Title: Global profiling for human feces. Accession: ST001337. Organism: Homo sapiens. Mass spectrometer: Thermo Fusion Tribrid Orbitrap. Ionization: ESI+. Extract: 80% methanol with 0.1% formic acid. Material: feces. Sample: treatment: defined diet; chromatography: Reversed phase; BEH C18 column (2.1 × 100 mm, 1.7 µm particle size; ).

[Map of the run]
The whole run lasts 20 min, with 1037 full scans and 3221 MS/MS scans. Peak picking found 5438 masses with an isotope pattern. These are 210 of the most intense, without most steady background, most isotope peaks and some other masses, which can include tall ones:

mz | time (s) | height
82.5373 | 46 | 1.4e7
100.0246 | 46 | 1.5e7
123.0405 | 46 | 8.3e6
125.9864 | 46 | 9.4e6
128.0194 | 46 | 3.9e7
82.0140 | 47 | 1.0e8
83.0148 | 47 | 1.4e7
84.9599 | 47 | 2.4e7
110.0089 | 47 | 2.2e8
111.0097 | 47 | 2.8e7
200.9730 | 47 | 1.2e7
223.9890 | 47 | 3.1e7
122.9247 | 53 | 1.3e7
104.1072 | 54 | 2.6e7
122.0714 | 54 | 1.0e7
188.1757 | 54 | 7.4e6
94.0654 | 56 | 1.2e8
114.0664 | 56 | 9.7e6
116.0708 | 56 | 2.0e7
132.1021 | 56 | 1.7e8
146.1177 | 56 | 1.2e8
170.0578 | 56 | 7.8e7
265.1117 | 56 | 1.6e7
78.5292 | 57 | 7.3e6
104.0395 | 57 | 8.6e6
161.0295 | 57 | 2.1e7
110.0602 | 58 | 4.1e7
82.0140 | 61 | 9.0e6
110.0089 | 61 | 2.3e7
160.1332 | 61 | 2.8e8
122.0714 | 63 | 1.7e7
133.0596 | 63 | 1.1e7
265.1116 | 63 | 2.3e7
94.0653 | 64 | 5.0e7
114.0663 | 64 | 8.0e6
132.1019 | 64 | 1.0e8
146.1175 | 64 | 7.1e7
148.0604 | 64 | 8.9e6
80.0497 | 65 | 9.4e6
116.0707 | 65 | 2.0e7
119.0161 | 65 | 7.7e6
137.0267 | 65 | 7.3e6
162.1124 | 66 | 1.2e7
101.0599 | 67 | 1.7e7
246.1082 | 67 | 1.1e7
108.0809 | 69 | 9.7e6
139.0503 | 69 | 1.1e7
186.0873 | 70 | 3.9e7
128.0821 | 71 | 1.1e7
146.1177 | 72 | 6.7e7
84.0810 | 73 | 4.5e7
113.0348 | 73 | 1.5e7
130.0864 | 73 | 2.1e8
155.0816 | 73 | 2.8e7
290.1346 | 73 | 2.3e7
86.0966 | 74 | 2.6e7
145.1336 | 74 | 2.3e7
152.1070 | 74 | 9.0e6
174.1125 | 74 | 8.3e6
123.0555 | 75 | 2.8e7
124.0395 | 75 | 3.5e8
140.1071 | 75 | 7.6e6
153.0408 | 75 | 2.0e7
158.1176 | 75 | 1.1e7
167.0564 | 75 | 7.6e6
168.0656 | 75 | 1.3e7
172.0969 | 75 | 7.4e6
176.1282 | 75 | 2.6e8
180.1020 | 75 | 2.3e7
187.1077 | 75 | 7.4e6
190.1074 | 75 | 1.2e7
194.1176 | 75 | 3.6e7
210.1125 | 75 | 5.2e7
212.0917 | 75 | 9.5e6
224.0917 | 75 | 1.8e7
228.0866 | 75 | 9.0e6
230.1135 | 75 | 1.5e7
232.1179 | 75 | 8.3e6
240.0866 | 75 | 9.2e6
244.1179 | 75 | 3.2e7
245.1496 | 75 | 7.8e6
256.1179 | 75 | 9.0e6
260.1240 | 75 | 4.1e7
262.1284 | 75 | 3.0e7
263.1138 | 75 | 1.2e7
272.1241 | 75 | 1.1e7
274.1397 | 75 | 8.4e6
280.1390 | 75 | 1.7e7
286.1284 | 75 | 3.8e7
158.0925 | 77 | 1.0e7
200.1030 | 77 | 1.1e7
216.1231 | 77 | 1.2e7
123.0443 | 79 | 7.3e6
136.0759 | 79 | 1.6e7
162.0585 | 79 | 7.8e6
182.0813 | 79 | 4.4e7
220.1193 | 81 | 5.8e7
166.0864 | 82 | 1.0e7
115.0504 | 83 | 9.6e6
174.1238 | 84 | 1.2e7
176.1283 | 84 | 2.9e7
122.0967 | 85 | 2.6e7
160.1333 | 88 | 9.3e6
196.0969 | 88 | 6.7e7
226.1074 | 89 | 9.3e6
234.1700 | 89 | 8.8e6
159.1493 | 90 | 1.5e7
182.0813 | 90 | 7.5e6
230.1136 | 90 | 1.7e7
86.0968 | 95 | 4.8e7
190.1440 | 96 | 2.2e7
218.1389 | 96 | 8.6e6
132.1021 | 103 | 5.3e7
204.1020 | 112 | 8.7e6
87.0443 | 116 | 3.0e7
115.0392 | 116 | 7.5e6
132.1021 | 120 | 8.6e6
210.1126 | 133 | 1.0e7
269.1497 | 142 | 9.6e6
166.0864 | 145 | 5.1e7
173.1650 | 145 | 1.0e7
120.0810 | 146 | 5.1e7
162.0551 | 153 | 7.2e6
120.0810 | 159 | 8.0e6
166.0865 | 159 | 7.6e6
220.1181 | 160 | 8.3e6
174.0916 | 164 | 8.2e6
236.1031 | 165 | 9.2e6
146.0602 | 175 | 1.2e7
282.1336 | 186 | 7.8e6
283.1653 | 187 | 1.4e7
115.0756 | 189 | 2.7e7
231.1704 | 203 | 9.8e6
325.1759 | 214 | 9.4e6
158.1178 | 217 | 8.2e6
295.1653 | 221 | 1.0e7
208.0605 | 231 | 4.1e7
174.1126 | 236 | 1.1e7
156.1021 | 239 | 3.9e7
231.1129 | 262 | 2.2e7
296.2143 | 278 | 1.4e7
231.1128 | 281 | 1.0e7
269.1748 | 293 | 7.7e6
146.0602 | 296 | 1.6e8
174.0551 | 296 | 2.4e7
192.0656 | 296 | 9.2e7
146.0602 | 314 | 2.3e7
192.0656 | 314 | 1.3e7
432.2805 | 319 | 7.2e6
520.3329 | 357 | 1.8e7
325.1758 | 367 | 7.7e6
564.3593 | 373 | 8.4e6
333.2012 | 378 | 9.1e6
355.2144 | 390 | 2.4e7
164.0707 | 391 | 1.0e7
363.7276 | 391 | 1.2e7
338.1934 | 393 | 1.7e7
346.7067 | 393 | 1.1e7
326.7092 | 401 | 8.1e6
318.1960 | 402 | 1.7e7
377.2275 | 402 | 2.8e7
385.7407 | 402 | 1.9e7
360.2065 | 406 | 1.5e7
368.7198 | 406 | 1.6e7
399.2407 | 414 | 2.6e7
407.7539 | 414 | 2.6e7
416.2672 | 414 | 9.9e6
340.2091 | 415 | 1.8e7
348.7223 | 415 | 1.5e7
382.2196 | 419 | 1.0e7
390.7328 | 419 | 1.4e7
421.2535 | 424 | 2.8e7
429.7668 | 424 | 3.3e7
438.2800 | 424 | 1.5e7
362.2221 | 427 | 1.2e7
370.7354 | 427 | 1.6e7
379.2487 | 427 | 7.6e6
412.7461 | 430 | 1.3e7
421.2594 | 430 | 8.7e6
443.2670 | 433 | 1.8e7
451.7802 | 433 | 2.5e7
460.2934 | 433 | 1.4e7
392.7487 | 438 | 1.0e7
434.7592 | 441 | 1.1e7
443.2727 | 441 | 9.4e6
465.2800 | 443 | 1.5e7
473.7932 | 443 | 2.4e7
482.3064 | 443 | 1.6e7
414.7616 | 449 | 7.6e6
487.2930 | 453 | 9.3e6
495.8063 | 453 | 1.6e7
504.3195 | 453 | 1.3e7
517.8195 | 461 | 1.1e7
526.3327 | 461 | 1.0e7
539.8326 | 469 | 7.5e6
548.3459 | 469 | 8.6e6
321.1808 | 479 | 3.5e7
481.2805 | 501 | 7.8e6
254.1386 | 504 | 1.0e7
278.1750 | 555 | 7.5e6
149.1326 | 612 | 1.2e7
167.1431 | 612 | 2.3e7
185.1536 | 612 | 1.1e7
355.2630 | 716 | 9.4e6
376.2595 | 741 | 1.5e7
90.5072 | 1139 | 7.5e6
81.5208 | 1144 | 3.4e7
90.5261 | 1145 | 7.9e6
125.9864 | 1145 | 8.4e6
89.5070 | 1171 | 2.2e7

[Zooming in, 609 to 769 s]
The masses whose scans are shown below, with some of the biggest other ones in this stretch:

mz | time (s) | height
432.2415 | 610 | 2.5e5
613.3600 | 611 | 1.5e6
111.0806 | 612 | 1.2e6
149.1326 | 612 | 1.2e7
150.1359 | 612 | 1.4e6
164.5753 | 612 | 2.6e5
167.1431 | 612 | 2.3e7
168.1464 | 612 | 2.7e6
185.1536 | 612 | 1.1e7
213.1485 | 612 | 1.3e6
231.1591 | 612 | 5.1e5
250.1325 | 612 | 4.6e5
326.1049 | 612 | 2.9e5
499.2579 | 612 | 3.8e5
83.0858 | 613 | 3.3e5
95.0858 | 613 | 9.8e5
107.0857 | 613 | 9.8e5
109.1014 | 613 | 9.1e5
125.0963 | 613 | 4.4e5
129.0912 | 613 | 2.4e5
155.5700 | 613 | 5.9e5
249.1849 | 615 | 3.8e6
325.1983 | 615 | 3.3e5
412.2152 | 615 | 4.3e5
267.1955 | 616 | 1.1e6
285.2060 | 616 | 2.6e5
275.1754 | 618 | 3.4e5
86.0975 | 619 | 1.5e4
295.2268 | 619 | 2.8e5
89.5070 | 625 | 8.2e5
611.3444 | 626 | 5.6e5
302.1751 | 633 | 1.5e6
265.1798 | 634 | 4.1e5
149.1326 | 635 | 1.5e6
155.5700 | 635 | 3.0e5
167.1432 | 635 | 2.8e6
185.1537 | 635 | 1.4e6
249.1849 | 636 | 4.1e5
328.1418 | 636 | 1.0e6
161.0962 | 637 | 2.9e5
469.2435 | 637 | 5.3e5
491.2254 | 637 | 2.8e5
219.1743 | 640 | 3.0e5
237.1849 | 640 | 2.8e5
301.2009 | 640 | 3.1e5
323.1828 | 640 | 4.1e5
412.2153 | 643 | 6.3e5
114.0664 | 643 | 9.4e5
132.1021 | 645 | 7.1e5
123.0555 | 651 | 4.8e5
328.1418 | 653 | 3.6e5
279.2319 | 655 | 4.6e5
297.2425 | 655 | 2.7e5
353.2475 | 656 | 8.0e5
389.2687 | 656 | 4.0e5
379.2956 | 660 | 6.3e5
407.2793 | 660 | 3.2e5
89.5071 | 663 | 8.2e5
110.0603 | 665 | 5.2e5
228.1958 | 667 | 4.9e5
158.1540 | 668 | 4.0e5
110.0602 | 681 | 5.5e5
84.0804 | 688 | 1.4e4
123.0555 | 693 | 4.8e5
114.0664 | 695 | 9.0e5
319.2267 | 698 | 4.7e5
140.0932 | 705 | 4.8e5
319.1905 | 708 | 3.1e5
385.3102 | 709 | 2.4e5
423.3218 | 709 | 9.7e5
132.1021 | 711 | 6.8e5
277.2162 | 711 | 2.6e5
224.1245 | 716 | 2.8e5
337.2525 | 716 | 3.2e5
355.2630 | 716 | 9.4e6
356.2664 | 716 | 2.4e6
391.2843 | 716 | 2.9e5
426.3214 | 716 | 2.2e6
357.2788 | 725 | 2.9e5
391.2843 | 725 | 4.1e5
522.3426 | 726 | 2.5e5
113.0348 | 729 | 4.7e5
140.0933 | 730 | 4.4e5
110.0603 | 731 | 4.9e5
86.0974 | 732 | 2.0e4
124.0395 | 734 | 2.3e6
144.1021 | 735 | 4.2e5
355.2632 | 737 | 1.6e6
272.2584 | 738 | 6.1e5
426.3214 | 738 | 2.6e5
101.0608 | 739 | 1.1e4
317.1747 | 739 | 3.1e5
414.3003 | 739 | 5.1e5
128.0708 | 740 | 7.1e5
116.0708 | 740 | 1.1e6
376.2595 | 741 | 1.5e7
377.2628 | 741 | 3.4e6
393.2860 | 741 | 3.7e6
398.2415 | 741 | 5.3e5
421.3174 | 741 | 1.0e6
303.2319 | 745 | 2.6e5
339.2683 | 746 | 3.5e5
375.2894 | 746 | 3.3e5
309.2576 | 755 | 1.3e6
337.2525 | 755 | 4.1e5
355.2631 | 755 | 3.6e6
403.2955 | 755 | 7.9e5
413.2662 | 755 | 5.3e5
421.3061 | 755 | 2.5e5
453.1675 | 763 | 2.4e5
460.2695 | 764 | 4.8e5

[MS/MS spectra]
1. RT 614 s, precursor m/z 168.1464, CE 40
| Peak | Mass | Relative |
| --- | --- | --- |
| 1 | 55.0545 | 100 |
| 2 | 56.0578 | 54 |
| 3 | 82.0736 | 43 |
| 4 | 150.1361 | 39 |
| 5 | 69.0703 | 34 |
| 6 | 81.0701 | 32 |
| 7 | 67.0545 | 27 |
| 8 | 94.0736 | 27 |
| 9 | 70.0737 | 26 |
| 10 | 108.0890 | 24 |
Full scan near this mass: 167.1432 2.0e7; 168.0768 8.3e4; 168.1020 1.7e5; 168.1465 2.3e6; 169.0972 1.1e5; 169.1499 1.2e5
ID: Composition C11H19O+; not identified further. What was isolated is the M+1 isotope of that ion.

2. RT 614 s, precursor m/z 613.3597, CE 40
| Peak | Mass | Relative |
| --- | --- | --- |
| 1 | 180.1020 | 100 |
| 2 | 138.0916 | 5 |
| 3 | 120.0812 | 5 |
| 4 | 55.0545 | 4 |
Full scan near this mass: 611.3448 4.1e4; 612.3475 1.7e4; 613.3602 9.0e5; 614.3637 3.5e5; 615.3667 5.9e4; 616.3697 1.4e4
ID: Best ion formula, uncertain: C33H49N4O7+.
Peak formulas, by exact mass:
120.0812 C8H10N+
138.0916 C8H12NO+
180.1020 C10H14NO2+

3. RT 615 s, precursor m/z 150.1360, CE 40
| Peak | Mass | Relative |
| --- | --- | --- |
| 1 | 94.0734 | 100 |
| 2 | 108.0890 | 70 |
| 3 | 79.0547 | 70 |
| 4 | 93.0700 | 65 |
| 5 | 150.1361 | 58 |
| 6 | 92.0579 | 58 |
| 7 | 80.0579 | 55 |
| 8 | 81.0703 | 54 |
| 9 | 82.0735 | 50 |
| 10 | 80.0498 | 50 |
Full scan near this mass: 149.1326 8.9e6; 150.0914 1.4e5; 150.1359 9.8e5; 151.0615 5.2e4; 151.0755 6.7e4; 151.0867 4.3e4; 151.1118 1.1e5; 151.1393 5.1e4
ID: Composition C11H17+; not identified further. What was isolated is the M+1 isotope of that ion.

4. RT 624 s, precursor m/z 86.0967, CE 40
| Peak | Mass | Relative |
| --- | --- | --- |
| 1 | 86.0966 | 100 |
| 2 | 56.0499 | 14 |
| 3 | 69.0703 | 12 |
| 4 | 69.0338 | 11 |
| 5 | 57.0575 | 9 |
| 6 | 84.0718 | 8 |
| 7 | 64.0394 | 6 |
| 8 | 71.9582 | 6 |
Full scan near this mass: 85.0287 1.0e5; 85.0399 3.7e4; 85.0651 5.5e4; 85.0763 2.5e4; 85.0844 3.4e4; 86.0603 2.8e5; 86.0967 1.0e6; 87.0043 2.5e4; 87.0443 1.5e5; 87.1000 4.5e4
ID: Tentatively Piperidine, C1CCNCC1 (C5H11N, [M+H]+). A better scan would help confirm this.
Peak formulas, by exact mass:
56.0499 C3H6N+ (loss of C2H6)
69.0703 C5H9+ (loss of NH3)
86.0966 C5H12N+ precursor
Ranked candidates for C5H11N [M+H]+:
Piperidine, C1CCNCC1, p=54%
Cyclopentylamine, NC1CCCC1, p=4%
other, p=42%

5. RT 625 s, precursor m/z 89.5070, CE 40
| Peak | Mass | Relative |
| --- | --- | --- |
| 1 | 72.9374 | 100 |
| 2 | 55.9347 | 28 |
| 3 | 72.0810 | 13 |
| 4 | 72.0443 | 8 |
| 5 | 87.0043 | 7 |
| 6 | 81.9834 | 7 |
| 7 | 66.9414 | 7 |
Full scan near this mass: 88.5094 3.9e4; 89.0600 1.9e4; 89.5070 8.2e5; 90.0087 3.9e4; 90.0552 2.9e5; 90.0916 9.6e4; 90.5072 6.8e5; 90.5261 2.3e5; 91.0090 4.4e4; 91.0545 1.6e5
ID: Formula: undetermined. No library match.

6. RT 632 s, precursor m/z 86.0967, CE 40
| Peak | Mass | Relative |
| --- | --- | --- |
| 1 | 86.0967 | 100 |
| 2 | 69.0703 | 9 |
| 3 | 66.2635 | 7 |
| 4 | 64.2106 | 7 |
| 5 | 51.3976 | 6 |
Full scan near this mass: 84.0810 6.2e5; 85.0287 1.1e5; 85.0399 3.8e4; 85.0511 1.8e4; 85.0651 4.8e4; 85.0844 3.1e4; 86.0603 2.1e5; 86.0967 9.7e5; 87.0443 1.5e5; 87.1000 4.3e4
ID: Composition C5H12N+; not identified further. A better scan would help confirm this.

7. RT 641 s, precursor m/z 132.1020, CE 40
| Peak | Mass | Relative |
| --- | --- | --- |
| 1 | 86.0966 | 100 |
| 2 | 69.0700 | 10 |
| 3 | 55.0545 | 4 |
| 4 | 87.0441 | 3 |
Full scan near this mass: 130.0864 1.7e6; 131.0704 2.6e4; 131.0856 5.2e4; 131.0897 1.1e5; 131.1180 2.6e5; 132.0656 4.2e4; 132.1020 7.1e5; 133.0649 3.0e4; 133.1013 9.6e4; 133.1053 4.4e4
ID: [M+H]+ of C6H13NO2; a weak lead is Isoleucine, CCC(C)C(N)C(=O)O or something close to it. Likely class: Carboxylic acids and derivatives.
Peak formulas, by exact mass:
69.0700 C5H9+ (loss of CH5NO2)
86.0966 C5H12N+ (loss of CH2O2)
Ranked candidates for C6H13NO2 [M+H]+:
Isoleucine, CCC(C)C(N)C(=O)O, p=26%
Leucine, CC(C)CC(N)C(=O)O, p=9%
Norleucine, CCCCC(N)C(=O)O, p=3%
other, p=62%

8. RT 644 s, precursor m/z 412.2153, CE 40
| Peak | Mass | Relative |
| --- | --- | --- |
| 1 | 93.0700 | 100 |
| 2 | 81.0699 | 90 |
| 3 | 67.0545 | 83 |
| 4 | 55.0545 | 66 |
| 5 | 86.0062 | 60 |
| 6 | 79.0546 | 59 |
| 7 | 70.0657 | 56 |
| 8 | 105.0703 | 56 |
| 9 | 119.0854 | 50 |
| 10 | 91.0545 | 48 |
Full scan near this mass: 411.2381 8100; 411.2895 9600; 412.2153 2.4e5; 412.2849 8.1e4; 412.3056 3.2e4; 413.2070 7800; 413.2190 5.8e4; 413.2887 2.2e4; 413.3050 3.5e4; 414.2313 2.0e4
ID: Best ion formula, uncertain: C21H34NO5S+.
Peak formulas, by exact mass:
55.0545 C4H7+
67.0545 C5H7+
70.0657 C4H8N+
79.0546 C6H7+
81.0699 C6H9+
86.0062 C3H4NS+
91.0545 C7H7+
93.0700 C7H9+
105.0703 C8H9+
119.0854 C9H11+

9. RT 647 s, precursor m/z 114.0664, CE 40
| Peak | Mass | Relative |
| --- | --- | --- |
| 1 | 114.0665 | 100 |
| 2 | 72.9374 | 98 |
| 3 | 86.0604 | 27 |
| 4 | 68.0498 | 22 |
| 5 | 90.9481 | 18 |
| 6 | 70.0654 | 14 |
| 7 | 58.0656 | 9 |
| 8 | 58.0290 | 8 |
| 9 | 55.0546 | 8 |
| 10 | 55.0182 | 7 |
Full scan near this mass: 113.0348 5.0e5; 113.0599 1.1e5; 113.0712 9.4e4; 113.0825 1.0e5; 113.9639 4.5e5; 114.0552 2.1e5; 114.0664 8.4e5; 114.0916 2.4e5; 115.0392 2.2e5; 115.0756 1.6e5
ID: Best ion formula, uncertain: C4H8N3O+. The spectrum may be mixed.

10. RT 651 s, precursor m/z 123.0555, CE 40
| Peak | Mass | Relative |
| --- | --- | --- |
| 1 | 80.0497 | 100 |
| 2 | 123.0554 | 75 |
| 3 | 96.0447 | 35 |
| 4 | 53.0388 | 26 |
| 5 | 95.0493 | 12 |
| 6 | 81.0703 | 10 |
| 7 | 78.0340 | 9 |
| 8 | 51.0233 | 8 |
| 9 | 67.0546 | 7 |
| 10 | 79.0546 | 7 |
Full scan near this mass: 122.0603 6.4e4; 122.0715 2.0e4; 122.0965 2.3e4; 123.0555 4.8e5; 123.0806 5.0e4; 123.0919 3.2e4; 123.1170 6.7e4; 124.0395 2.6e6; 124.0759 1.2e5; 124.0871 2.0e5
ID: Likely Nicotinamide, NC(=O)c1cccnc1 or a close isomer (C6H6N2O, [M+H]+). Likely class: Pyridines and derivatives.
Peak formulas, by exact mass:
51.0233 C4H3+ (loss of C2H4N2O)
53.0388 C4H5+ (loss of C2H2N2O)
67.0546 C5H7+ (loss of CN2O)
78.0340 C5H4N+ (loss of CH3NO)
80.0497 C5H6N+ (loss of HNCO)
96.0447 C5H6NO+ (loss of HCN)
123.0554 C6H7N2O+ precursor
Ranked candidates for C6H6N2O [M+H]+:
Nicotinamide, NC(=O)c1cccnc1, p=46%
other, p=54%

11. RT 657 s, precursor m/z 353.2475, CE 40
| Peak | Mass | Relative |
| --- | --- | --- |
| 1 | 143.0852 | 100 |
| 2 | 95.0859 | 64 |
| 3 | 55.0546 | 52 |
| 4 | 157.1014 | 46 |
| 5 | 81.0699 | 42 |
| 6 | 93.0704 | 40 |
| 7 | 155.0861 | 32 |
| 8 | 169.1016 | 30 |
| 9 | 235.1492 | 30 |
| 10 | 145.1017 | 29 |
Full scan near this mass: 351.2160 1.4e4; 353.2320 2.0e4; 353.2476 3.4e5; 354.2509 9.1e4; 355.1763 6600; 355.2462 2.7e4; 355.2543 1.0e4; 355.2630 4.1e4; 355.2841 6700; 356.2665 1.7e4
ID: Best ion formula, uncertain: C24H33O2+.
Peak formulas, by exact mass:
55.0546 C4H7+
81.0699 C6H9+
93.0704 C7H9+
95.0859 C7H11+
143.0852 C11H11+
145.1017 C11H13+
155.0861 C12H11+
157.1014 C12H13+
169.1016 C13H13+
235.1492 C18H19+

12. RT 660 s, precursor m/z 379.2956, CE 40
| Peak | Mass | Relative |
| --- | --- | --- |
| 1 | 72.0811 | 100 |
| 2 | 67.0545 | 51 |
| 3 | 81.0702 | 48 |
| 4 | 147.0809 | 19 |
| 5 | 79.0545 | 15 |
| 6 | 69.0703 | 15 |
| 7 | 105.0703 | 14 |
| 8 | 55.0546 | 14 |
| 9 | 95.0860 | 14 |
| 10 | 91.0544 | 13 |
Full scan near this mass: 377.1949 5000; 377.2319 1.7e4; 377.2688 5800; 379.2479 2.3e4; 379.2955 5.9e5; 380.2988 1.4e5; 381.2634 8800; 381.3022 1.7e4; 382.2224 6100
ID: Best ion formula, uncertain: C22H39N2O3+. A better scan would help confirm this.
Peak formulas, by exact mass:
55.0546 C4H7+
67.0545 C5H7+
69.0703 C5H9+
72.0811 C4H10N+
79.0545 C6H7+
81.0702 C6H9+
91.0544 C7H7+
95.0860 C7H11+
105.0703 C8H9+
147.0809 C10H11O+

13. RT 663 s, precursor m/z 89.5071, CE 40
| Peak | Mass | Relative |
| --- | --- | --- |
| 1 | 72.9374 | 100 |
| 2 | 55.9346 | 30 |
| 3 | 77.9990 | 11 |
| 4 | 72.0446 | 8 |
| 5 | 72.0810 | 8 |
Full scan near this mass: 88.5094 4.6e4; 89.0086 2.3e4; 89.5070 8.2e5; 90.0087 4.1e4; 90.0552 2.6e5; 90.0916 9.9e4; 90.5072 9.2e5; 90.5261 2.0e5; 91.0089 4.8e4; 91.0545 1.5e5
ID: Formula: undetermined. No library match.

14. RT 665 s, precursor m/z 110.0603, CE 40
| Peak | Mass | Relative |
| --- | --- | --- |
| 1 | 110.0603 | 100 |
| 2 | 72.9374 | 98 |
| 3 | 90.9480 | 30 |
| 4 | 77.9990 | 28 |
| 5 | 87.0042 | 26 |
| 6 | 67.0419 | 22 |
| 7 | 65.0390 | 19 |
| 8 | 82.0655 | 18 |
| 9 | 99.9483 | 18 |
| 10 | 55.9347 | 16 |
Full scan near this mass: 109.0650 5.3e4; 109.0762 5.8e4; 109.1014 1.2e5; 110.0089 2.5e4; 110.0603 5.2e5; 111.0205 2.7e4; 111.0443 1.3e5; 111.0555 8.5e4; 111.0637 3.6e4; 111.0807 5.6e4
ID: Best ion formula, uncertain: C6H8NO+. Much of the strong signal is not assigned to this ion.

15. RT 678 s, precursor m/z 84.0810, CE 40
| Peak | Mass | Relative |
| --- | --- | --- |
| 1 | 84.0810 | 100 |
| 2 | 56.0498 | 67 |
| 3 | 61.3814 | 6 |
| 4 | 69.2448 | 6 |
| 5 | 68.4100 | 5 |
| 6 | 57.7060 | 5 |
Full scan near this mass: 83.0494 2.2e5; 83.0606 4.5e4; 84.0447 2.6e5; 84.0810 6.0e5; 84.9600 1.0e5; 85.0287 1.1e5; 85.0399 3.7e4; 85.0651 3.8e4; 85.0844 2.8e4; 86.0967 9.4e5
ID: Ion C5H10N+, likely [M+H]+ of C5H9N; structure open. A better scan would help confirm this.
Peak formulas, by exact mass:
56.0498 C3H6N+ (loss of C2H4)
84.0810 C5H10N+ precursor
Ranked candidates for C5H9N [M+H]+:
Pentanenitrile, CCCCC#N, p=33%
2-Methylbutyronitrile, CCC(C)C#N, p=7%
1,2,3,6-Tetrahydropyridine, C1=CCNCC1, p=4%
other, p=56%

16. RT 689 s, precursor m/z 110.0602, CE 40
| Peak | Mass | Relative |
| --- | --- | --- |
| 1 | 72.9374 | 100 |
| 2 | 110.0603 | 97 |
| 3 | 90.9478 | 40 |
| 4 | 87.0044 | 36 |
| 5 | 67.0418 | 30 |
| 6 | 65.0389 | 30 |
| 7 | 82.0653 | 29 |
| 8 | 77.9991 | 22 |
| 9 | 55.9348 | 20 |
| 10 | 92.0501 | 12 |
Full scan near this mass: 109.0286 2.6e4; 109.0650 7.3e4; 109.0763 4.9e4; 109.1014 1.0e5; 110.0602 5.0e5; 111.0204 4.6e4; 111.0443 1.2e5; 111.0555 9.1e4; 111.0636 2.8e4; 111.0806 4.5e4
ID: Best ion formula, uncertain: C6H8NO+. Much of the strong signal is not assigned to this ion.

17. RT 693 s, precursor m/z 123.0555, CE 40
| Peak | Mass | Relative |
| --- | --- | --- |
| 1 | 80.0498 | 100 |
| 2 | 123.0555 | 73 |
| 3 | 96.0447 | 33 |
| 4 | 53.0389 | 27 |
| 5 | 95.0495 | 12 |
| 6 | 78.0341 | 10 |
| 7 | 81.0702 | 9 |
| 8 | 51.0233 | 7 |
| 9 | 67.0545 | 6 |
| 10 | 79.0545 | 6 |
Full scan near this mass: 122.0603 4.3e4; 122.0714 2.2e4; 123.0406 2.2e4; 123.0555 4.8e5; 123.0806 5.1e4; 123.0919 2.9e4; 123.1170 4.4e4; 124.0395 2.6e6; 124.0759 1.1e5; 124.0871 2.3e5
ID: Likely Nicotinamide, NC(=O)c1cccnc1 or a close isomer (C6H6N2O, [M+H]+). Likely class: Pyridines and derivatives.
Peak formulas, by exact mass:
51.0233 C4H3+ (loss of C2H4N2O)
53.0389 C4H5+ (loss of C2H2N2O)
67.0545 C5H7+ (loss of CN2O)
78.0341 C5H4N+ (loss of CH3NO)
80.0498 C5H6N+ (loss of HNCO)
96.0447 C5H6NO+ (loss of HCN)
123.0555 C6H7N2O+ precursor
Ranked candidates for C6H6N2O [M+H]+:
Nicotinamide, NC(=O)c1cccnc1, p=46%
other, p=54%

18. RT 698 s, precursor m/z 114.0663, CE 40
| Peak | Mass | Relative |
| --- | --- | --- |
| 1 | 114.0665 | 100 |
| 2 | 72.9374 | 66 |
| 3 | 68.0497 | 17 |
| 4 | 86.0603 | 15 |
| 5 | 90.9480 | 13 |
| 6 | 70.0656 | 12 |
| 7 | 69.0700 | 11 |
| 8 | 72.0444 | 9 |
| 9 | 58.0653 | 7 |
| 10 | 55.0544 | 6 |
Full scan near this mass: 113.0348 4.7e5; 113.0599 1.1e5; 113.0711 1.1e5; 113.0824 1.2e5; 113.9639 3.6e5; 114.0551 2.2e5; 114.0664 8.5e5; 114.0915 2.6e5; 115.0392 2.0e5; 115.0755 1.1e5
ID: Best ion formula, uncertain: C4H8N3O+. The spectrum may be mixed.

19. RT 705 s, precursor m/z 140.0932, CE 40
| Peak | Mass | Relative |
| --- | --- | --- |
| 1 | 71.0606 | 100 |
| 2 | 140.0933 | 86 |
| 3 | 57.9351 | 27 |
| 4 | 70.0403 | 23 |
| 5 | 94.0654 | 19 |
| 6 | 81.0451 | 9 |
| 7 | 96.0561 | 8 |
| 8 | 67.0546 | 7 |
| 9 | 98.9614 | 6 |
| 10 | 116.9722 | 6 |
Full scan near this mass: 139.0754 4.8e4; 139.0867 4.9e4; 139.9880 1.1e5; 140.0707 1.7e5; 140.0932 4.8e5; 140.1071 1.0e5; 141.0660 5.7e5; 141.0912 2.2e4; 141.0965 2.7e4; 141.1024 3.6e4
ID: [M+H]+ of C5H9N5; a weak lead is 2-N,2-N-dimethyl-1,3,5-triazine-2,4-diamine, CN(C)c1ncnc(N)n1 or something close to it.
Peak formulas, by exact mass:
71.0606 C3H7N2+ (loss of C2H3N3)
81.0451 C4H5N2+ (loss of CH5N3)
96.0561 C4H6N3+ (loss of CH4N2)
140.0933 C5H10N5+ precursor
Ranked candidates for C5H9N5 [M+H]+:
2-N,2-N-dimethyl-1,3,5-triazine-2,4-diamine, CN(C)c1ncnc(N)n1, p=38%
other, p=62%

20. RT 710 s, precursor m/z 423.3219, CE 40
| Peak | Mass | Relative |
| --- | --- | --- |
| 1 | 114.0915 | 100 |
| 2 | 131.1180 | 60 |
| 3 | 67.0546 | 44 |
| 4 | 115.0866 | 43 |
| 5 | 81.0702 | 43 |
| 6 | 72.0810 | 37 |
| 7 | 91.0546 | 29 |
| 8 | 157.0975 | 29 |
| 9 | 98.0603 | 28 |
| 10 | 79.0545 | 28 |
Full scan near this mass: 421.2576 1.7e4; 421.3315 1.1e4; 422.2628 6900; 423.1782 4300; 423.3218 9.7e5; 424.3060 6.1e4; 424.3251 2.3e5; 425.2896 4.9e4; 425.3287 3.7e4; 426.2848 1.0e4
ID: Best ion formula, uncertain: C24H43N2O4+.
Peak formulas, by exact mass:
67.0546 C5H7+
72.0810 C4H10N+
79.0545 C6H7+
81.0702 C6H9+
91.0546 C7H7+
98.0603 C5H8NO+
114.0915 C6H12NO+
115.0866 C5H11N2O+
131.1180 C6H15N2O+
157.0975 C7H13N2O2+

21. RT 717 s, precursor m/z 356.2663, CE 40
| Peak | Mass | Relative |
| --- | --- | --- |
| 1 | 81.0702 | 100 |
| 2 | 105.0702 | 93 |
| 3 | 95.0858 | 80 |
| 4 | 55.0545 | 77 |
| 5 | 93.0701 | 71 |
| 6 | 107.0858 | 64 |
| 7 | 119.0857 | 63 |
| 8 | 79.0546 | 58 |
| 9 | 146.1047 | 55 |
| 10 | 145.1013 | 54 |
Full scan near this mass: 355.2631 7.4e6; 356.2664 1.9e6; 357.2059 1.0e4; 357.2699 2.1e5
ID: Composition C24H35O2+; not identified further. Likely class: Steroids and steroid derivatives. What was isolated is the M+1 isotope of that ion.

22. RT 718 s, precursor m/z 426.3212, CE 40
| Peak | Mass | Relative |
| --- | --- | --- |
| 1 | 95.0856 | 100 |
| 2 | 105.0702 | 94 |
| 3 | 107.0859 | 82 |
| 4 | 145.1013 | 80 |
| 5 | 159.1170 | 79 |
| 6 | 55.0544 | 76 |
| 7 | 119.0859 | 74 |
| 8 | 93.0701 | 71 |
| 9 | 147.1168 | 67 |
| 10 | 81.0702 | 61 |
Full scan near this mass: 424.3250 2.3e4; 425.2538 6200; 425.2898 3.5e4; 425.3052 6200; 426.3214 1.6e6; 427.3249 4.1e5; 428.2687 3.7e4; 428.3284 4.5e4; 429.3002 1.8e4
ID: Best ion formula, uncertain: C24H44NO5+. The call may need more than this one scan.
Peak formulas, by exact mass:
55.0544 C4H7+
81.0702 C6H9+
93.0701 C7H9+
95.0856 C7H11+
105.0702 C8H9+
107.0859 C8H11+
119.0859 C9H11+
145.1013 C11H13+
147.1168 C11H15+
159.1170 C12H15+
Ranked candidates for C24H40O5 [M+NH4]+:
cholic acid, CC(CCC(=O)O)C1CCC2C3C(O)CC4CC(O)CCC4(C)C3CC(O)C12C, p=9%
avicholic acid, CC(CCC(=O)O)C1C(O)CC2C3C(O)CC4CC(O)CCC4(C)C3CCC21C, p=3%
other, p=88%

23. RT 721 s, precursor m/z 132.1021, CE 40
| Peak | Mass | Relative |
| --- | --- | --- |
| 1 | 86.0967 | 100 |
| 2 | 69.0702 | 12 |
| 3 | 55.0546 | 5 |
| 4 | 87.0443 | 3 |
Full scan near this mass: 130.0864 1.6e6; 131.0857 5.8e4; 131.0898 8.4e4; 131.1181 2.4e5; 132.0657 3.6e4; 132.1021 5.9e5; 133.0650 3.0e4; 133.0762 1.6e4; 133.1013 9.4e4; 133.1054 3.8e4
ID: [M+H]+ of C6H13NO2; a weak lead is Isoleucine, CCC(C)C(N)C(=O)O or something close to it. Likely class: Carboxylic acids and derivatives.
Peak formulas, by exact mass:
55.0546 C4H7+ (loss of C2H7NO2)
69.0702 C5H9+ (loss of CH5NO2)
86.0967 C5H12N+ (loss of CH2O2)
Ranked candidates for C6H13NO2 [M+H]+:
Isoleucine, CCC(C)C(N)C(=O)O, p=26%
Leucine, CC(C)CC(N)C(=O)O, p=9%
Norleucine, CCCCC(N)C(=O)O, p=3%
other, p=62%

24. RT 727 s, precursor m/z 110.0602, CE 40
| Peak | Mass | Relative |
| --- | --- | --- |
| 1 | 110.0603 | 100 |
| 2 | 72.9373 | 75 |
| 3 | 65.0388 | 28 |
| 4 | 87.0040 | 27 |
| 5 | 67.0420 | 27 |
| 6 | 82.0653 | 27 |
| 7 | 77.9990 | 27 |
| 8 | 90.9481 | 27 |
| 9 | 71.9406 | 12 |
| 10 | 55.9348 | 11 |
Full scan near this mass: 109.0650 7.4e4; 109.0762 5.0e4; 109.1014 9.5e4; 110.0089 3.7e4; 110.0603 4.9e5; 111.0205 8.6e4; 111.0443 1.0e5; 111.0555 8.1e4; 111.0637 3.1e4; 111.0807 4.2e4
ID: Best ion formula, uncertain: C6H8NO+.

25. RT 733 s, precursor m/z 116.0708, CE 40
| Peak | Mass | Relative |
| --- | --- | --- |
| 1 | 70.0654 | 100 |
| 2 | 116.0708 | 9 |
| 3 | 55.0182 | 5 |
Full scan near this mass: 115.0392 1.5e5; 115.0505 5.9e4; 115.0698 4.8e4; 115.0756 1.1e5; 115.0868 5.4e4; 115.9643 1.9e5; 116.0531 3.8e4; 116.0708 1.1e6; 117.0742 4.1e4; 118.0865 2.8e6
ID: Ion C5H10NO2+, likely [M+H]+ of C5H9NO2; structure open.
Peak formulas, by exact mass:
55.0182 C3H3O+ (loss of C2H7NO)
70.0654 C4H8N+ (loss of CH2O2)
116.0708 C5H10NO2+ precursor
Ranked candidates for C5H9NO2 [M+H]+:
Proline, O=C(O)C1CCCN1, p=48%
4-iminopentanoic acid, CC(=N)CCC(=O)O, p=6%
other, p=46%

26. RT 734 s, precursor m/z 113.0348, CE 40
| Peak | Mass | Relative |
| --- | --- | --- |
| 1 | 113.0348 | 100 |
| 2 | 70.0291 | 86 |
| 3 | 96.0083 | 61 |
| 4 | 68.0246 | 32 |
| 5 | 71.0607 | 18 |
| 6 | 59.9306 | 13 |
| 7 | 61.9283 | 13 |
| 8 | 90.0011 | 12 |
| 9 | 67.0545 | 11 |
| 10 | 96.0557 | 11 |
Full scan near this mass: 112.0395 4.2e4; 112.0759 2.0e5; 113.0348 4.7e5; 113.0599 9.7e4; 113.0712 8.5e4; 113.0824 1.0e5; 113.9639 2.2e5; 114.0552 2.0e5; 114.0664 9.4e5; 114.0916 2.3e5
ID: Ion C4H5N2O2+, likely [M+H]+ of C4H4N2O2; structure open.
Peak formulas, by exact mass:
70.0291 C3H4NO+ (loss of HNCO)
96.0083 C4H2NO2+ (loss of NH3)
113.0348 C4H5N2O2+ precursor
Ranked candidates for C4H4N2O2 [M+H]+:
Uracil, O=c1cc[nH]c(=O)[nH]1, p=49%
4-iminooxazin-3-one, N=c1cco[nH]c1=O, p=6%
other, p=45%

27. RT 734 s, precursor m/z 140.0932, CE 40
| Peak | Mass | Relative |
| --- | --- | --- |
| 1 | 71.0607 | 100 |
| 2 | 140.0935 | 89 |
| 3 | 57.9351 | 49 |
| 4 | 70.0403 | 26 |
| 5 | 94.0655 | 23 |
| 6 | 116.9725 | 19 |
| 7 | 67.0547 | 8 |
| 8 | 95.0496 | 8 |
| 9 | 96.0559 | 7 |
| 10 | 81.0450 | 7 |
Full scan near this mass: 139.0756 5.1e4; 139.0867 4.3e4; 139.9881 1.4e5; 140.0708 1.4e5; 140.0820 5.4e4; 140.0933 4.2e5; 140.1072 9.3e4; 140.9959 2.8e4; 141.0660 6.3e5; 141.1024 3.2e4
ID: [M+H]+ of C5H9N5; a weak lead is 2-N,2-N-dimethyl-1,3,5-triazine-2,4-diamine, CN(C)c1ncnc(N)n1 or something close to it. The spectrum may be mixed.
Peak formulas, by exact mass:
71.0607 C3H7N2+ (loss of C2H3N3)
81.0450 C4H5N2+ (loss of CH5N3)
96.0559 C4H6N3+ (loss of CH4N2)
140.0935 C5H10N5+ precursor
Ranked candidates for C5H9N5 [M+H]+:
2-N,2-N-dimethyl-1,3,5-triazine-2,4-diamine, CN(C)c1ncnc(N)n1, p=38%
other, p=62%

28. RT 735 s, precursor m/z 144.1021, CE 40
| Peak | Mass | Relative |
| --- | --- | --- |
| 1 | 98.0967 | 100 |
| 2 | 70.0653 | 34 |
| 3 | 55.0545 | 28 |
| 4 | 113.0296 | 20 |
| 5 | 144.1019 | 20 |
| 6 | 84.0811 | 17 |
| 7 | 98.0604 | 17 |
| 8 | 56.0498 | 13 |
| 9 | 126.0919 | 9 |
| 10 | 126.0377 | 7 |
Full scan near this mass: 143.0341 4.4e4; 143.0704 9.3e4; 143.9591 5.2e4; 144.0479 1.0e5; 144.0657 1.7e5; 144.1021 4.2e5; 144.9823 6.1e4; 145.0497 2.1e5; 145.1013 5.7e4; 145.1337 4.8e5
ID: Composition C7H14NO2+; not identified further.
Peak formulas, by exact mass:
55.0545 C4H7+ (loss of C3H7NO2)
56.0498 C3H6N+ (loss of C4H8O2)
70.0653 C4H8N+ (loss of C3H6O2)
84.0811 C5H10N+ (loss of C2H4O2)
98.0604 C5H8NO+ (loss of C2H6O)
98.0967 C6H12N+ (loss of CH2O2)
126.0919 C7H12NO+ (loss of H2O)
144.1019 C7H14NO2+ precursor

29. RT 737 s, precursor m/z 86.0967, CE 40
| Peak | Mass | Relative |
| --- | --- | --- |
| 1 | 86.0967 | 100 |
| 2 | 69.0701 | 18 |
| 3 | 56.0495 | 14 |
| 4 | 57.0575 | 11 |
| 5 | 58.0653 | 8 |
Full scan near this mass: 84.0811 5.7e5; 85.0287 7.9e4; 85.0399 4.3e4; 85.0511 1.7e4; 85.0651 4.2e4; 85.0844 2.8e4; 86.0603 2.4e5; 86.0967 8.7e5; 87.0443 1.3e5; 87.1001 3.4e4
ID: Composition C5H12N+; not identified further. Possibly formed in the source.
Peak formulas, by exact mass:
56.0495 C3H6N+ (loss of C2H6)
58.0653 C3H8N+ (loss of C2H4)
69.0701 C5H9+ (loss of NH3)
86.0967 C5H12N+ precursor

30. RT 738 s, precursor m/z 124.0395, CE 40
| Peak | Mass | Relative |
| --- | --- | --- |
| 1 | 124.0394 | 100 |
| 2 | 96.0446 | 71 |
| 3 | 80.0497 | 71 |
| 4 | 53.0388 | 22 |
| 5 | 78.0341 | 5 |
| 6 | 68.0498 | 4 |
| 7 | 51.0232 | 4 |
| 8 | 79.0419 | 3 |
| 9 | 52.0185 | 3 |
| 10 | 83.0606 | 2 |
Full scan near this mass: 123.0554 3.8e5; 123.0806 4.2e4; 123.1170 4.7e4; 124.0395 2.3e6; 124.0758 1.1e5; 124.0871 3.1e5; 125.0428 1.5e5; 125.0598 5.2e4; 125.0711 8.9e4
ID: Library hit: nicotinic acid; C6H5NO2; [M+H]+; c1(C(=O)O)cccnc1. Ambiguous: Isonicotinic acid (O=C(O)c1ccncc1) fits too. Class: Organoheterocyclic compounds > Pyridines and derivatives.
Peak formulas, by exact mass:
52.0185 C3H2N+ (loss of C3H4O2)
53.0388 C4H5+ (loss of C2HNO2)
68.0498 C4H6N+ (loss of C2O2)
78.0341 C5H4N+ (loss of CH2O2)
80.0497 C5H6N+ (loss of CO2)
96.0446 C5H6NO+ (loss of CO)
124.0394 C6H6NO2+ precursor

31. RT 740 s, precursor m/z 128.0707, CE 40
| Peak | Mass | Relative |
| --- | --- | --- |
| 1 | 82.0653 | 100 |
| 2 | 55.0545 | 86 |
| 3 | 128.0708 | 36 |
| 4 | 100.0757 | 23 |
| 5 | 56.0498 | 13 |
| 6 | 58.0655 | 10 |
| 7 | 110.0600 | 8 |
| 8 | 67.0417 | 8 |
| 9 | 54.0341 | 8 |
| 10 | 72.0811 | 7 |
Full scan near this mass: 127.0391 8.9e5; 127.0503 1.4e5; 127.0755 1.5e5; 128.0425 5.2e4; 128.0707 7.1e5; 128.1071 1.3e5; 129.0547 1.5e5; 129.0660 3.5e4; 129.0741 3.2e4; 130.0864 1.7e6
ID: Composition C6H10NO2+; not identified further.
Peak formulas, by exact mass:
54.0341 C3H4N+ (loss of C3H6O2)
55.0545 C4H7+ (loss of C2H3NO2)
56.0498 C3H6N+ (loss of C3H4O2)
58.0655 C3H8N+ (loss of C3H2O2)
72.0811 C4H10N+ (loss of C2O2)
82.0653 C5H8N+ (loss of CH2O2)
100.0757 C5H10NO+ (loss of CO)
110.0600 C6H8NO+ (loss of H2O)
128.0708 C6H10NO2+ precursor

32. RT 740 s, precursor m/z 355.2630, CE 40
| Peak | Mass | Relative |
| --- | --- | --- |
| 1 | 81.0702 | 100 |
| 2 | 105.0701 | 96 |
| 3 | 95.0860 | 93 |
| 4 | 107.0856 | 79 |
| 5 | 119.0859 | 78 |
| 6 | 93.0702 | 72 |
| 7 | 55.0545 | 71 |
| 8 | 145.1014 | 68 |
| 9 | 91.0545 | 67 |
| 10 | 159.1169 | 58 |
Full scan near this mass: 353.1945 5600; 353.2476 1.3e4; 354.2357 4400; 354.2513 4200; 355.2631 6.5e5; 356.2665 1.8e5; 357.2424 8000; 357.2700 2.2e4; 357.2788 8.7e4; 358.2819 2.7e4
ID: Composition C24H35O2+; not identified further. Likely class: Steroids and steroid derivatives.
Peak formulas, by exact mass:
55.0545 C4H7+
81.0702 C6H9+
91.0545 C7H7+
93.0702 C7H9+
95.0860 C7H11+
105.0701 C8H9+
107.0856 C8H11+
119.0859 C9H11+
145.1014 C11H13+
159.1169 C12H15+
Ranked candidates for C24H38O4 [M+H-2H2O]+:
Apocholic acid, CC(CCC(=O)O)C1CCC2=C3CCC4CC(O)CCC4(C)C3CC(O)C21C, p=17%
CC(CCC(=O)O)C1CCC2C3C(O)CC4CCC=CC4(C)C3CC(O)C12C, p=11%
other, p=72%

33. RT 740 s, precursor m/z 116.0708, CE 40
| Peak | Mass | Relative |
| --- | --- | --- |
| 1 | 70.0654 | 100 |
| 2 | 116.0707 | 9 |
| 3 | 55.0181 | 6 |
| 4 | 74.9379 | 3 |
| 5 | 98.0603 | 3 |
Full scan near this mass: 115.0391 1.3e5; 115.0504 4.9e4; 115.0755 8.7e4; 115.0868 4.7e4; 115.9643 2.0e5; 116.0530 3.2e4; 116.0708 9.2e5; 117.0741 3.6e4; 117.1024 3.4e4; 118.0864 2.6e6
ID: Ion C5H10NO2+, likely [M+H]+ of C5H9NO2; structure open.
Peak formulas, by exact mass:
55.0181 C3H3O+ (loss of C2H7NO)
70.0654 C4H8N+ (loss of CH2O2)
116.0707 C5H10NO2+ precursor
Ranked candidates for C5H9NO2 [M+H]+:
Proline, O=C(O)C1CCCN1, p=48%
4-iminopentanoic acid, CC(=N)CCC(=O)O, p=6%
other, p=46%

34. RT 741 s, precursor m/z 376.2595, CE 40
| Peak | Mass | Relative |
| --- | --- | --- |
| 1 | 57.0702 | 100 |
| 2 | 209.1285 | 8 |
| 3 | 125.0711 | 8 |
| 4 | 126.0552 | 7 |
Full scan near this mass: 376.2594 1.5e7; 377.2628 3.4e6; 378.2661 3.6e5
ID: Tentatively CC(C)(C)C(=O)Nc1cc(NC(=O)C(C)(C)C)cc(NC(=O)C(C)(C)C)c1 (C21H33N3O3, [M+H]+).
Peak formulas, by exact mass:
57.0702 C4H9+
125.0711 C6H9N2O+
126.0552 C6H8NO2+
209.1285 C11H17N2O2+
Ranked candidates for C21H33N3O3 [M+H]+:
CC(C)(C)C(=O)Nc1cc(NC(=O)C(C)(C)C)cc(NC(=O)C(C)(C)C)c1, p=66%
CC(C)CC(=O)Nc1cc(NC(=O)C(C)(C)C)cc(NC(=O)C(C)(C)C)c1, p=7%
CC(C)(C)C(=O)Nc1cccc(NC(=O)C(C)(C)C)c1NC(=O)C(C)(C)C, p=3%
CC(C)(C)C(=O)Nc1ccc(NC(=O)C(C)(C)C)c(NC(=O)C(C)(C)C)c1, p=3%
other, p=21%

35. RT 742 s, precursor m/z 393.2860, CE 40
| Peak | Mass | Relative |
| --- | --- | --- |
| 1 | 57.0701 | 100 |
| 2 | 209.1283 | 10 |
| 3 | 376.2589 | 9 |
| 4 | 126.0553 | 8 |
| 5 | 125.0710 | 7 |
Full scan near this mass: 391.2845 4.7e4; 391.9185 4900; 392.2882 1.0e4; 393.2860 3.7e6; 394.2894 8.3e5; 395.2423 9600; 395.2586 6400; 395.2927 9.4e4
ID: Appears at about the same time as scan 34, and the two masses fit one molecule, C21H33N3O3, as [M+H]+ there and [M+NH4]+ here. [M+NH4]+ of C21H33N3O3, probably CC(C)(C)C(=O)Nc1cc(NC(=O)C(C)(C)C)cc(NC(=O)C(C)(C)C)c1.
Peak formulas, by exact mass:
57.0701 C4H9+ (piece *C(C)(C)C)
125.0710 C6H9N2O+
126.0553 C6H8NO2+
209.1283 C11H17N2O2+
376.2589 C21H34N3O3+ (loss of NH3)
Ranked candidates for C21H33N3O3 [M+NH4]+:
CC(C)(C)C(=O)Nc1cc(NC(=O)C(C)(C)C)cc(NC(=O)C(C)(C)C)c1, p=70%
CC(C)(C)C(=O)Nc1cccc(NC(=O)C(C)(C)C)c1NC(=O)C(C)(C)C, p=4%
other, p=26%

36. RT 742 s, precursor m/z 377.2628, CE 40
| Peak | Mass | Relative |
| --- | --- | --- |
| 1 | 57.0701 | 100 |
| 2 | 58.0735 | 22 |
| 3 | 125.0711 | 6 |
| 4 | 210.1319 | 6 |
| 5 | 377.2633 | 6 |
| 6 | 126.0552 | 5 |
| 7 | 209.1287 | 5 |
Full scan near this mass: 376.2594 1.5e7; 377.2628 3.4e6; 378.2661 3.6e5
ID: Tentatively CC(C)(C)C(=O)Nc1cc(NC(=O)C(C)(C)C)cc(NC(=O)C(C)(C)C)c1 (C21H33N3O3, [M+H]+). What was isolated is the M+1 isotope of that ion.

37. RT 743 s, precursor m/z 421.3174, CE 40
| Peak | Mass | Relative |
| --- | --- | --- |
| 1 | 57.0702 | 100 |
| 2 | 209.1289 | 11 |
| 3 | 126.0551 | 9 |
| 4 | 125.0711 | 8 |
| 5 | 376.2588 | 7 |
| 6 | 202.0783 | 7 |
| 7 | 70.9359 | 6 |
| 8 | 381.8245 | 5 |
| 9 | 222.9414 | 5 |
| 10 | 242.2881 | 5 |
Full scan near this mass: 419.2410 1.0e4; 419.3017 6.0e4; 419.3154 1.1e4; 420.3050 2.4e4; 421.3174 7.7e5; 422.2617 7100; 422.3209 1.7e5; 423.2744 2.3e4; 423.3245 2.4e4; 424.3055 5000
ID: Formula candidates: C23H41N4O3+ 0.62; C22H45O7+ 0.11. If right, neutral C23H40N4O3, [M+H]+. If C23H41N4O3+: assigned ions: 376.2588 C21H34N3O3+, 209.1289 C11H17N2O2+, 126.0551 C6H8NO2+, 125.0711 C6H9N2O+, 57.0702 C4H9+. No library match.

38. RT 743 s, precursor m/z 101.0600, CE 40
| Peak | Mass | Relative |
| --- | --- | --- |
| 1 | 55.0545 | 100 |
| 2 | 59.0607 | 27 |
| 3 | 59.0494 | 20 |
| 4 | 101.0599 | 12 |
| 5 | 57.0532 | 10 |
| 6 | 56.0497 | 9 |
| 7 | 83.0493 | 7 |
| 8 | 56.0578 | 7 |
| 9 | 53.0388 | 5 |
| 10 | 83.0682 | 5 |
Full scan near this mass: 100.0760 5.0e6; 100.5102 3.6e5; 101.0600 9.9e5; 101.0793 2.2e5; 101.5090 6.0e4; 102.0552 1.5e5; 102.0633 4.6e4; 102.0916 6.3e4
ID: Composition C5H9O2+; not identified further.
Peak formulas, by exact mass:
53.0388 C4H5+ (loss of CH4O2)
55.0545 C4H7+ (loss of CH2O2)
59.0494 C3H7O+ (loss of C2H2O)
83.0493 C5H7O+ (loss of H2O)
101.0599 C5H9O2+ precursor

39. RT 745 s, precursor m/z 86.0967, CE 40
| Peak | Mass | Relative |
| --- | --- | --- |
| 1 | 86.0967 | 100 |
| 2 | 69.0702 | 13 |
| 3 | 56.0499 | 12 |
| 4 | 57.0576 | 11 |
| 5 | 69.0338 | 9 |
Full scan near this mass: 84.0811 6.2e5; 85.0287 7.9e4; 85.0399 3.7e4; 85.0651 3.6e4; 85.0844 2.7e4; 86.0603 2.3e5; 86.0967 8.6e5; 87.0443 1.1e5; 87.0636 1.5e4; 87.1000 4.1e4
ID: Composition C5H12N+; not identified further. Possibly formed in the source.
Peak formulas, by exact mass:
56.0499 C3H6N+ (loss of C2H6)
69.0702 C5H9+ (loss of NH3)
86.0967 C5H12N+ precursor

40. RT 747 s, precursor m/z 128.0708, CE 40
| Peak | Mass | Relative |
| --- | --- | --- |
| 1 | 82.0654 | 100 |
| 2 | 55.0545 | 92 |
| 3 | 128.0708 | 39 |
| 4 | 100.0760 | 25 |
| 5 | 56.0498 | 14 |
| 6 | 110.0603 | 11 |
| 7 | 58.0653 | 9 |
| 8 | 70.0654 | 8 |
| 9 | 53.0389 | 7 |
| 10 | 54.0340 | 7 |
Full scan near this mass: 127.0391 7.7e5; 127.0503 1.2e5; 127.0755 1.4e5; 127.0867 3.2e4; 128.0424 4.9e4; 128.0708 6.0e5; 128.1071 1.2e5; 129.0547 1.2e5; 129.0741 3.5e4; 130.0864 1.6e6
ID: Composition C6H10NO2+; not identified further.
Peak formulas, by exact mass:
53.0389 C4H5+ (loss of C2H5NO2)
54.0340 C3H4N+ (loss of C3H6O2)
55.0545 C4H7+ (loss of C2H3NO2)
56.0498 C3H6N+ (loss of C3H4O2)
58.0653 C3H8N+ (loss of C3H2O2)
70.0654 C4H8N+ (loss of C2H2O2)
82.0654 C5H8N+ (loss of CH2O2)
100.0760 C5H10NO+ (loss of CO)
110.0603 C6H8NO+ (loss of H2O)
128.0708 C6H10NO2+ precursor

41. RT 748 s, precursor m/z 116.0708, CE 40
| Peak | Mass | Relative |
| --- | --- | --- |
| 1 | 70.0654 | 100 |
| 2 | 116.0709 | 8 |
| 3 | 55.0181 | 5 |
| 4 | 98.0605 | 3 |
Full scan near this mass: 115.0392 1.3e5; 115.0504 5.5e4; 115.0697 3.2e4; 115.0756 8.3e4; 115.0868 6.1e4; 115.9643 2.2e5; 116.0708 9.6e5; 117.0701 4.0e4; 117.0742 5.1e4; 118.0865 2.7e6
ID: Ion C5H10NO2+, likely [M+H]+ of C5H9NO2; structure open.
Peak formulas, by exact mass:
55.0181 C3H3O+ (loss of C2H7NO)
70.0654 C4H8N+ (loss of CH2O2)
116.0709 C5H10NO2+ precursor
Ranked candidates for C5H9NO2 [M+H]+:
Proline, O=C(O)C1CCCN1, p=48%
4-iminopentanoic acid, CC(=N)CCC(=O)O, p=6%
other, p=46%

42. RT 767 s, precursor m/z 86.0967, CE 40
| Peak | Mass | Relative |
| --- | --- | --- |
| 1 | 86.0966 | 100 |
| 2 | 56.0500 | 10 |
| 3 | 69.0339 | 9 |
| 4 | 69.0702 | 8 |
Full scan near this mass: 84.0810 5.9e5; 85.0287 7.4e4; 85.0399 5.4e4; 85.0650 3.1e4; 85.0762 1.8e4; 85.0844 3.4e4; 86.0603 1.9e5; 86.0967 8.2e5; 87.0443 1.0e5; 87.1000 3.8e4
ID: Composition C5H12N+; not identified further. Possibly formed in the source.
Peak formulas, by exact mass:
56.0500 C3H6N+ (loss of C2H6)
69.0702 C5H9+ (loss of NH3)
86.0966 C5H12N+ precursor

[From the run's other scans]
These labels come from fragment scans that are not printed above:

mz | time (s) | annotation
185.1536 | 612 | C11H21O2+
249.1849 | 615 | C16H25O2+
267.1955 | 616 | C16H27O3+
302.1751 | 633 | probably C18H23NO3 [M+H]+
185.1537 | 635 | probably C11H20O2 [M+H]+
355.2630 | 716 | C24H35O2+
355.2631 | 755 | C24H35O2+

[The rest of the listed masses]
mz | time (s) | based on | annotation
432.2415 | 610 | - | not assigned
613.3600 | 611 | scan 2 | tentatively C33H49N4O7+
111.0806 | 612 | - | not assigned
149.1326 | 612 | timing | probably [M+H-2H2O]+ of the molecule that gives 185.1536 (C11H20O2)
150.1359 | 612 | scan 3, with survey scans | probably an isotope peak of 149.1326
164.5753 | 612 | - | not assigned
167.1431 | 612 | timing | probably [M+H-H2O]+ of the molecule that gives 185.1536 (C11H20O2)
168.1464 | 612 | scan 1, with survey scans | probably an isotope peak of 167.1431
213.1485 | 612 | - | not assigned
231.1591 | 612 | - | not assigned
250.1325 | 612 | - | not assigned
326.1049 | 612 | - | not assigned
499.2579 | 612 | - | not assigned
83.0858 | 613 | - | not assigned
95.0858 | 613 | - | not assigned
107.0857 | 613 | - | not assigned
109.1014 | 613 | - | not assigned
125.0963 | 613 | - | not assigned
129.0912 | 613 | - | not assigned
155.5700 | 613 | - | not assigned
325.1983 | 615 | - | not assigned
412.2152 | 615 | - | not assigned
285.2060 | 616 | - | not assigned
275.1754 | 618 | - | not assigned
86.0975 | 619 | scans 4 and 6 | tentatively Piperidine, C5H11N [M+H]+
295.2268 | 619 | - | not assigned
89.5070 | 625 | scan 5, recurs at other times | not assigned (perhaps background, or a peak's tail)
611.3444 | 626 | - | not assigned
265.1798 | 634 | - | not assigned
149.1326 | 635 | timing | probably [M+H-2H2O]+ of the molecule that gives 185.1537 (C11H20O2)
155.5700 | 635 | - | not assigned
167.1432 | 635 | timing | probably [M+H-H2O]+ of the molecule that gives 185.1537 (C11H20O2)
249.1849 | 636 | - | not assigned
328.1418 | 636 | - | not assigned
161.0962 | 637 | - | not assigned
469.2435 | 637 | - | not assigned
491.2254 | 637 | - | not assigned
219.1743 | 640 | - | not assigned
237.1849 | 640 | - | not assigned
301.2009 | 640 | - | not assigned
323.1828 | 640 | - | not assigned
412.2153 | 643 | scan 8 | tentatively C21H34NO5S+
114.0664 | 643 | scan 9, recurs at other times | tentatively C4H8N3O+ (the spectrum may be mixed) (perhaps background, or a peak's tail)
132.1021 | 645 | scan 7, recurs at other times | tentatively Isoleucine or an isomer, C6H13NO2 [M+H]+ (perhaps background, or a peak's tail)
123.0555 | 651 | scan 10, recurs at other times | likely Nicotinamide or an isomer, C6H6N2O [M+H]+ (perhaps background, or a peak's tail)
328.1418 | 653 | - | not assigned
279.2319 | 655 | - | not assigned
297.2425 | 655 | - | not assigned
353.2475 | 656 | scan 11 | tentatively C24H33O2+
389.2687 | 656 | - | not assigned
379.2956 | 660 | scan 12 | tentatively C22H39N2O3+
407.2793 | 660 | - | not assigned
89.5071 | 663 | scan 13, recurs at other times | not assigned (perhaps background, or a peak's tail)
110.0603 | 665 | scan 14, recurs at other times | tentatively C6H8NO+ (the spectrum may be mixed) (perhaps background, or a peak's tail)
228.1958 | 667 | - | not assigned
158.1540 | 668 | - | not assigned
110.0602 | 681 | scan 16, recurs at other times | tentatively C6H8NO+ (the spectrum may be mixed) (perhaps background, or a peak's tail)
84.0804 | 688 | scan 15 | probably C5H9N [M+H]+
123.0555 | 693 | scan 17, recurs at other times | likely Nicotinamide or an isomer, C6H6N2O [M+H]+ (perhaps background, or a peak's tail)
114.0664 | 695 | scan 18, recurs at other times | tentatively C4H8N3O+ (the spectrum may be mixed) (perhaps background, or a peak's tail)
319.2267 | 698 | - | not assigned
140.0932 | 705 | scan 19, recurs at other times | tentatively 2-N,2-N-dimethyl-1,3,5-triazine-2,4-diamine or an isomer, C5H9N5 [M+H]+ (perhaps background, or a peak's tail)
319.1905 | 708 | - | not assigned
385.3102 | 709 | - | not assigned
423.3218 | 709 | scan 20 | tentatively C24H43N2O4+
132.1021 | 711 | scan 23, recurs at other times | tentatively Isoleucine or an isomer, C6H13NO2 [M+H]+ (perhaps background, or a peak's tail)
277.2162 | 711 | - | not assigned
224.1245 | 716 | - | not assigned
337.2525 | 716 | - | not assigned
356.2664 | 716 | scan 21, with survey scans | probably an isotope peak of 355.2630
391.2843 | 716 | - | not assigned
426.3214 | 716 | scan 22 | tentatively C24H44NO5+
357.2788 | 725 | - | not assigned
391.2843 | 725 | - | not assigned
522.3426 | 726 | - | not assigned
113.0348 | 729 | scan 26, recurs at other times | probably C4H4N2O2 [M+H]+ (perhaps background, or a peak's tail)
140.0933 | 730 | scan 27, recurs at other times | tentatively 2-N,2-N-dimethyl-1,3,5-triazine-2,4-diamine or an isomer, C5H9N5 [M+H]+ (the spectrum may be mixed) (perhaps background, or a peak's tail)
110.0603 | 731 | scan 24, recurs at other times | tentatively C6H8NO+ (perhaps background, or a peak's tail)
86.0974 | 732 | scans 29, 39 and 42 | C5H12N+
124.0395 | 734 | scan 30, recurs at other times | putatively nicotinic acid or an isomer, C6H5NO2 [M+H]+ (perhaps background, or a peak's tail)
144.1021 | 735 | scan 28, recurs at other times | C7H14NO2+ (perhaps background, or a peak's tail)
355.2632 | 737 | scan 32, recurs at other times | C24H35O2+ (perhaps background, or a peak's tail)
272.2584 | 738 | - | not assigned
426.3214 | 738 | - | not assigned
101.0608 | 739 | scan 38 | C5H9O2+
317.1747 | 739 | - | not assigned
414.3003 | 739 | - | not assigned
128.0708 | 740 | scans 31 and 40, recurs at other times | C6H10NO2+ (perhaps background, or a peak's tail)
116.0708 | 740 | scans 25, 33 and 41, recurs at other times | probably C5H9NO2 [M+H]+ (perhaps background, or a peak's tail)
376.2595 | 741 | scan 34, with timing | probably [M+H]+ of the molecule that gives 393.2860 (C21H33N3O3), usually a lab contaminant
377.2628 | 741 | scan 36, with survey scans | probably an isotope peak of 376.2595
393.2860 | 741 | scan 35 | likely CC(C)(C)C(=O)Nc1cc(NC(=O)C(C)(C)C)cc(NC(=O)C(C)(C)C)c1, C21H33N3O3 [M+NH4]+, usually a lab contaminant
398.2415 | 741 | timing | probably [M+Na]+ of the molecule that gives 393.2860 (C21H33N3O3), usually a lab contaminant
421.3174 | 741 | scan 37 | not assigned
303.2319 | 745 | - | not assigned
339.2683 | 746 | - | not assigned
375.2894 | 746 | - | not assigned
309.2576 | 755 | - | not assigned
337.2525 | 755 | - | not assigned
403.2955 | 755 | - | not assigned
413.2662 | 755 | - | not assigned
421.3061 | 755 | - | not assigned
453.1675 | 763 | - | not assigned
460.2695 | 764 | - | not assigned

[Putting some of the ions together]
- At 612 s, 3 masses probably come from one molecule, C11H20O2: 185.1536 [M+H]+, 167.1431 [M+H-H2O]+ and 149.1326 [M+H-2H2O]+.
- At 635 s, 3 masses probably come from one molecule, C11H20O2: 185.1537 [M+H]+, 167.1432 [M+H-H2O]+ and 149.1326 [M+H-2H2O]+.
- At 741 s, 3 masses probably come from one molecule, likely CC(C)(C)C(=O)Nc1cc(NC(=O)C(C)(C)C)cc(NC(=O)C(C)(C)C)c1 (C21H33N3O3), usually a lab contaminant: 393.2860 [M+NH4]+, 376.2595 [M+H]+ and 398.2415 [M+Na]+.